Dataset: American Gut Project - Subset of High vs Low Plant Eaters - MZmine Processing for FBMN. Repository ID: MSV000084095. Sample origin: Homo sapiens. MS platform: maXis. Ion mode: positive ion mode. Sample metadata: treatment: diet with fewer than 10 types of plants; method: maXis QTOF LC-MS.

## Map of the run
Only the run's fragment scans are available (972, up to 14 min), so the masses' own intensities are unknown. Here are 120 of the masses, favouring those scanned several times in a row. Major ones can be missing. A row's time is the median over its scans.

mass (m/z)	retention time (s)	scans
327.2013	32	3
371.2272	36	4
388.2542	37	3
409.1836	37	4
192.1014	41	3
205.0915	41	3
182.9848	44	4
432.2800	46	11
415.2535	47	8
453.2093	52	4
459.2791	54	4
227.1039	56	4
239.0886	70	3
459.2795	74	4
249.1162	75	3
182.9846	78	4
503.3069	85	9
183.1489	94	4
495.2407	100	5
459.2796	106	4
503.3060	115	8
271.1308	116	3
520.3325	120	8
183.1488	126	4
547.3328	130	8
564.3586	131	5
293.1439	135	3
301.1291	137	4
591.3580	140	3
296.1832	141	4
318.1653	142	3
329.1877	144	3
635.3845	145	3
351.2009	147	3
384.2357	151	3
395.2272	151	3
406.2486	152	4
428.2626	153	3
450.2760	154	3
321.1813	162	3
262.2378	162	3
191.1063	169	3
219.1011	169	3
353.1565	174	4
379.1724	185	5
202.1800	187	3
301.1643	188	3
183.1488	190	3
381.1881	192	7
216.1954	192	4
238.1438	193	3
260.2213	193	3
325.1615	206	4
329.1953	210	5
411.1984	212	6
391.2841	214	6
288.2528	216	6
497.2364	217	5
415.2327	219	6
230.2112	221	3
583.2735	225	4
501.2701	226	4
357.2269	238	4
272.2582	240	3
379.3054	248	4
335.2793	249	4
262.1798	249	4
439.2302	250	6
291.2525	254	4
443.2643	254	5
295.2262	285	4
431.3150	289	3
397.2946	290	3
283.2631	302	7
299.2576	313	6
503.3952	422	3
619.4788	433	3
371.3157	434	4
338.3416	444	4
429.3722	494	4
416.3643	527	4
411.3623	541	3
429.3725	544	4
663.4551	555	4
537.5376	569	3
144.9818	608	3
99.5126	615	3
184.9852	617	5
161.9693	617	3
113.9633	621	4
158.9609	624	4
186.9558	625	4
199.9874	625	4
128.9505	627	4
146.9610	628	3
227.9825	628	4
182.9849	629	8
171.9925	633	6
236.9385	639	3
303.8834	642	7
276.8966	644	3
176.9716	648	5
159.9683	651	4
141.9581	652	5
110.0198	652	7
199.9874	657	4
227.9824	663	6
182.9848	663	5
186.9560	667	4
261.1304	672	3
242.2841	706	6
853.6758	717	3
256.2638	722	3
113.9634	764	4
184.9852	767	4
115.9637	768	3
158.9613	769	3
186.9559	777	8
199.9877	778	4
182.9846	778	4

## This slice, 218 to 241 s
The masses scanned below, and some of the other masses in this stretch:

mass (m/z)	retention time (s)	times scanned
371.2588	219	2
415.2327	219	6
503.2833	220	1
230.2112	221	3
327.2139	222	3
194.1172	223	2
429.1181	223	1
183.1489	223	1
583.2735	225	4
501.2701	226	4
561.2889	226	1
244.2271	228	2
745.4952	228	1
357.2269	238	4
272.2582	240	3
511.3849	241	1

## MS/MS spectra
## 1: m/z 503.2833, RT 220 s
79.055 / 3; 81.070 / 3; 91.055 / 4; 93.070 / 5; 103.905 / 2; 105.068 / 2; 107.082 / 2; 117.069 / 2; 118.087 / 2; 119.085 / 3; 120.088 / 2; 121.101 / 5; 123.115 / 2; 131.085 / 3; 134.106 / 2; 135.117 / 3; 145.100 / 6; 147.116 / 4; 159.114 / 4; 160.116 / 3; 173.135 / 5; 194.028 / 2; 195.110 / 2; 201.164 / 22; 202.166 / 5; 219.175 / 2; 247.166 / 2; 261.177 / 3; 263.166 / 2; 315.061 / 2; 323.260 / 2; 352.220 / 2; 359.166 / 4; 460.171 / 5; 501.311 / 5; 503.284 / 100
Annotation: Small ions: 147.116 C11H15+, 145.100 C11H13+, 135.117 C10H15+, 131.085 C10H11+, 121.101 C9H13+, 119.085 C9H11+, 93.070 C7H9+, 81.070 C6H9+.

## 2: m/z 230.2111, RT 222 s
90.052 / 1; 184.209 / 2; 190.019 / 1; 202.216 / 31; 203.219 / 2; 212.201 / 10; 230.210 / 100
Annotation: Likely formula C13H27NO2 ([M+H]+, ion C13H28NO2+). A better scan would help confirm this.
Assigned peaks: 230.210 = C13H28NO2+ precursor; 212.201 = C13H26NO+ (loss of H2O); 202.216 = C12H28NO+ (loss of CO)

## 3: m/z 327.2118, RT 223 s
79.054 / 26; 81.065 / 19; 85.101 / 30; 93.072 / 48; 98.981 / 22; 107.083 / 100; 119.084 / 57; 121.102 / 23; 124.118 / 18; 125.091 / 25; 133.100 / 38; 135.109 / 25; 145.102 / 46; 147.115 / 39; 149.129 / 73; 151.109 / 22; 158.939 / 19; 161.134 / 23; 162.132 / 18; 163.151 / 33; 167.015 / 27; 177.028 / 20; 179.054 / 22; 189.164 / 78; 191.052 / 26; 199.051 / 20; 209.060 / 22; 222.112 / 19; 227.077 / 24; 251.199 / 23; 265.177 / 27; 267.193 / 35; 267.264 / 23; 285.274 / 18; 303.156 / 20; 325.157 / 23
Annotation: Small ions: 145.102 C11H13+, 85.101 C6H13+, 79.054 C6H7+.

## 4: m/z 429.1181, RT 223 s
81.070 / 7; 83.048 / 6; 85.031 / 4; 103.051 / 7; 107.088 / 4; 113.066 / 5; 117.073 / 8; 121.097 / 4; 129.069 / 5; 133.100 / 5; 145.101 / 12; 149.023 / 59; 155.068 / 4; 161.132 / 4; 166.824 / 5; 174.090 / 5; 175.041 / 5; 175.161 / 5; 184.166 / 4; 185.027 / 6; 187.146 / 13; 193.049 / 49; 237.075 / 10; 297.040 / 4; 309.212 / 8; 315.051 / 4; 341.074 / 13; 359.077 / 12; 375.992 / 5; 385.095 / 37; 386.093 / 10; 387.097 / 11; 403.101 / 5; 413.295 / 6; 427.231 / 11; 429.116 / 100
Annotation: Ion formula probably C22H21O9+.
Assigned peaks: 429.116 = C22H21O9+ precursor; 403.101 = C20H19O9+ (loss of C2H2); 359.077 = C18H15O8+ (loss of C4H6O); 315.051 = C16H11O7+; 297.040 = C16H9O6+; 237.075 = C12H13O5+; 193.049 = C10H9O4+; 149.023 = C8H5O3+; 145.101 = C11H13+; 133.100 = C10H13+; 129.069 = C10H9+; 83.048 = C5H7O+; 81.070 = C6H9+

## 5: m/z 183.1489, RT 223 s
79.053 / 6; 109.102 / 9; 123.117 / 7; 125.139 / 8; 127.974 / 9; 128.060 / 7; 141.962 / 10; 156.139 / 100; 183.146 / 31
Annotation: Likely formula C10H18N2O ([M+H]+, ion C10H19N2O+). A better scan would help confirm this.
Assigned peaks: 156.139 = C9H18NO+ (loss of HCN); 123.117 = C9H15+ (loss of CH4N2O)

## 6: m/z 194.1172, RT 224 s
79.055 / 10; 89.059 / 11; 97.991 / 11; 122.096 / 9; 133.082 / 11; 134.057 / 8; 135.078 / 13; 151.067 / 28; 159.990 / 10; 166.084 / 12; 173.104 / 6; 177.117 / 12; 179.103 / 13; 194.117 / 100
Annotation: Composition C11H16NO2+; not identified further.

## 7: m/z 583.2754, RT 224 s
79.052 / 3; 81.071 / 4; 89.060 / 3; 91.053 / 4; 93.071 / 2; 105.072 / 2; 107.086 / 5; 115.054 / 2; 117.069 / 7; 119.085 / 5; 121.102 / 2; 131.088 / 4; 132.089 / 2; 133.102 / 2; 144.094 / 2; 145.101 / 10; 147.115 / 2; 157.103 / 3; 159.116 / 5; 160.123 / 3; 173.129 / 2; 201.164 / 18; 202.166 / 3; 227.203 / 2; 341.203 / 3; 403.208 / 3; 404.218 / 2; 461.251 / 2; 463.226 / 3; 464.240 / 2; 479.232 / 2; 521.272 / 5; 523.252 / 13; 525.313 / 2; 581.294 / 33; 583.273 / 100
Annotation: Ion formula probably C27H44NaO12+. A better scan would help confirm this.
Assigned peaks: 583.273 = C27H44NaO12+ precursor; 521.272 = C26H42NaO9+ (loss of CH2O3); 403.208 = C21H32NaO6+; 201.164 = C15H21+; 159.116 = C12H15+; 145.101 = C11H13+; 133.102 = C10H13+; 119.085 = C9H11+; 115.054 = C9H7+; 91.053 = C7H7+; 89.060 = C4H9O2+

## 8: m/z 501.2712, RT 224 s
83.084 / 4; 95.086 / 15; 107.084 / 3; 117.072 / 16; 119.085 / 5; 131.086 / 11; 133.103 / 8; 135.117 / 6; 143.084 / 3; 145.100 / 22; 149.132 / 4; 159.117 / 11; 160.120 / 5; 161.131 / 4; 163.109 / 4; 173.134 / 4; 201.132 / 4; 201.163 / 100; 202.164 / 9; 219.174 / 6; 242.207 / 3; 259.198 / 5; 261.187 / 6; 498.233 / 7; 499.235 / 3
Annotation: Likely formula C25H40O10 ([M+H]+, ion C25H41O10+).
Assigned peaks: 219.174 = C15H23O+; 201.163 = C15H21+; 159.117 = C12H15+; 145.100 = C11H13+; 135.117 = C10H15+; 131.086 = C10H11+; 119.085 = C9H11+; 95.086 = C7H11+; 83.084 = C6H11+

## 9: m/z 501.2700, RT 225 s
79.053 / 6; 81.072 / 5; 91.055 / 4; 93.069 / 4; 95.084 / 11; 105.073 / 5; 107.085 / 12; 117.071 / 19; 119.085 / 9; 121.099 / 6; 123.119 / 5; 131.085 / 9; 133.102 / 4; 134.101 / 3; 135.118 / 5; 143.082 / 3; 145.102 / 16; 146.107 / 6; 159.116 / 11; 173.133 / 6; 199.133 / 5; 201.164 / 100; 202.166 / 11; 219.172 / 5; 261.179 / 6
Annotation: Ion formula probably C25H41O10+. A better scan would help confirm this.
Assigned peaks: 201.164 = C15H21+; 199.133 = C11H19O3+; 173.133 = C13H17+; 159.116 = C12H15+; 131.085 = C10H11+; 119.085 = C9H11+; 117.071 = C9H9+; 107.085 = C8H11+; 79.053 = C6H7+

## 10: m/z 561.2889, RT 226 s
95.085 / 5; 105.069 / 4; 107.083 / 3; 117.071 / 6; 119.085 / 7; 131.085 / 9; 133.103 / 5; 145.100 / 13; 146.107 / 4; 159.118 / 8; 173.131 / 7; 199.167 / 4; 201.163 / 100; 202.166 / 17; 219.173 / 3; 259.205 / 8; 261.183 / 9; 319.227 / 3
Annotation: Small ions: 173.131 C13H17+, 145.100 C11H13+, 131.085 C10H11+, 119.085 C9H11+, 95.085 C7H11+.

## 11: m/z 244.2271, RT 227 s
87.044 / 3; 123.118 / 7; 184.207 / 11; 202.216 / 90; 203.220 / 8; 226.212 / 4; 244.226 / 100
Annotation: Likely formula C14H29NO2 ([M+H]+, ion C14H30NO2+). A better scan would help confirm this.
Assigned peaks: 244.226 = C14H30NO2+ precursor; 202.216 = C12H28NO+ (loss of C2H2O); 184.207 = C12H26N+ (loss of C2H4O2)
Ranked candidates for C14H29NO2 [M+H]+: N-(12-hydroxydodecyl)acetamide, CC(=O)NCCCCCCCCCCCCO, p=13%; none of these, p=87%

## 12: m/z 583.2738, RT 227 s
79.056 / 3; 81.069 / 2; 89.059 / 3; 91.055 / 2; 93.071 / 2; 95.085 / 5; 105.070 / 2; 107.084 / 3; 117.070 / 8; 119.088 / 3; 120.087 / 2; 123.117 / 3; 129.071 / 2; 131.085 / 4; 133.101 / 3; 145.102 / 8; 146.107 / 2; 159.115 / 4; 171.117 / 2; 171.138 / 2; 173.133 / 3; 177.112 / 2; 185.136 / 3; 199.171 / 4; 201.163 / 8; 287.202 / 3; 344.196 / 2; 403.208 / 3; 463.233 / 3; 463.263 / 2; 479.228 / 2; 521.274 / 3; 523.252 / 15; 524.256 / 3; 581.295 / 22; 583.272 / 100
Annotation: Ion formula probably C27H44NaO12+. A better scan would help confirm this.
Assigned peaks: 583.272 = C27H44NaO12+ precursor; 479.228 = C25H35O9+; 463.263 = C24H40NaO7+; 463.233 = C25H35O8+; 403.208 = C21H32NaO6+; 201.163 = C15H21+; 177.112 = C8H17O4+; 173.133 = C13H17+; 171.138 = C10H19O2+; 171.117 = C13H15+; 133.101 = C10H13+; 131.085 = C10H11+; 123.117 = C9H15+; 117.070 = C9H9+; 107.084 = C8H11+; 105.070 = C8H9+; 95.085 = C7H11+; 91.055 = C7H7+; 89.059 = C4H9O2+; 81.069 = C6H9+

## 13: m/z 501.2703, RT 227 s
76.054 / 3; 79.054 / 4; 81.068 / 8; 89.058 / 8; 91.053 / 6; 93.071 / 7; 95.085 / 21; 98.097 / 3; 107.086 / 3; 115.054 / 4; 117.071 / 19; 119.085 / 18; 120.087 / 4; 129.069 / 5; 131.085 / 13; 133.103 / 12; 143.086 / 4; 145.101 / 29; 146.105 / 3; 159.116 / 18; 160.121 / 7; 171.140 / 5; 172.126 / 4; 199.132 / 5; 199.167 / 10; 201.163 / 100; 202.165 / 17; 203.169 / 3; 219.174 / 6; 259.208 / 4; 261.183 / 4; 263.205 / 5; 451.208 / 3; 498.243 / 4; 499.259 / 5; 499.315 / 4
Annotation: Likely formula C25H40O10 ([M+H]+, ion C25H41O10+).
Assigned peaks: 261.183 = C17H25O2+; 219.174 = C15H23O+; 201.163 = C15H21+; 199.132 = C11H19O3+; 159.116 = C12H15+; 145.101 = C11H13+; 143.086 = C11H11+; 131.085 = C10H11+; 129.069 = C10H9+; 119.085 = C9H11+; 95.085 = C7H11+; 91.053 = C7H7+; 79.054 = C6H7+

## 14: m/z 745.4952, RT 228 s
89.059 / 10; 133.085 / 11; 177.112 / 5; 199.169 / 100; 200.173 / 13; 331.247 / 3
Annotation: Tentatively CCCCCCCCCC(=O)OCCOCCOCCOCCOCCOCCOCCOCCOCCOCCOCCOCCOCCO (C36H72O15, [M+H]+).
Assigned peaks: 199.169 = C12H23O2+; 177.112 = C8H17O4+; 133.085 = C6H13O3+; 89.059 = C4H9O2+
Ranked candidates for C36H72O15 [M+H]+: CCCCCCCCCC(=O)OCCOCCOCCOCCOCCOCCOCCOCCOCCOCCOCCOCCOCCO, p=68%; none of these, p=32%

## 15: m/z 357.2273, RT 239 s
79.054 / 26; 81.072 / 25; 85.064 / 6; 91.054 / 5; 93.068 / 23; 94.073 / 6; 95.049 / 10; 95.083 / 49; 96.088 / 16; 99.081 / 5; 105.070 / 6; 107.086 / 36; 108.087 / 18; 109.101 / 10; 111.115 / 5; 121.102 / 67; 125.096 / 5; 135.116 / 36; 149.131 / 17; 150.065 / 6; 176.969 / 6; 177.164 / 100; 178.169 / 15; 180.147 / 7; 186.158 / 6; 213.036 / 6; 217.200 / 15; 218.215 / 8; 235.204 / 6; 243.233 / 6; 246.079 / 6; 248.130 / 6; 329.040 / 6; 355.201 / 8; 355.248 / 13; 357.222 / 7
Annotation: Composition C19H33O6+; not identified further. A better scan would help confirm this.
Assigned peaks: 357.222 = C19H33O6+ precursor; 177.164 = C13H21+; 135.116 = C10H15+; 125.096 = C8H13O+; 121.102 = C9H13+; 109.101 = C8H13+; 107.086 = C8H11+; 105.070 = C8H9+; 99.081 = C6H11O+; 95.049 = C6H7O+; 91.054 = C7H7+; 85.064 = C5H9O+; 79.054 = C6H7+

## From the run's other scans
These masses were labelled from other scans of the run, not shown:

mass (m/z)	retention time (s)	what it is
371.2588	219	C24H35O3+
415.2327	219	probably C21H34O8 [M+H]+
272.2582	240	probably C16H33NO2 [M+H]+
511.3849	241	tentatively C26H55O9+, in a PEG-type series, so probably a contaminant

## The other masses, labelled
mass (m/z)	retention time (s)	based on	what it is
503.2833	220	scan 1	unlabelled
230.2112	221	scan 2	probably C13H27NO2 [M+H]+
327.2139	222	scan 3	unlabelled
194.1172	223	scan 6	probably C11H16NO2+
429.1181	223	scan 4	tentatively C22H21O9+
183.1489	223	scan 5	probably C10H18N2O [M+H]+
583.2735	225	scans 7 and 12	tentatively C27H44NaO12+
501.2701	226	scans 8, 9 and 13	probably C25H40O10 [M+H]+
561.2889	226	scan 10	unlabelled
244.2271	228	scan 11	probably C14H29NO2 [M+H]+
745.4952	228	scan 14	tentatively CCCCCCCCCC(=O)OCCOCCOCCOCCOCCOCCOCCOCCOCCOCCOCCOCCOCCO, C36H72O15 [M+H]+, usually a lab contaminant
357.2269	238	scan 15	probably C19H33O6+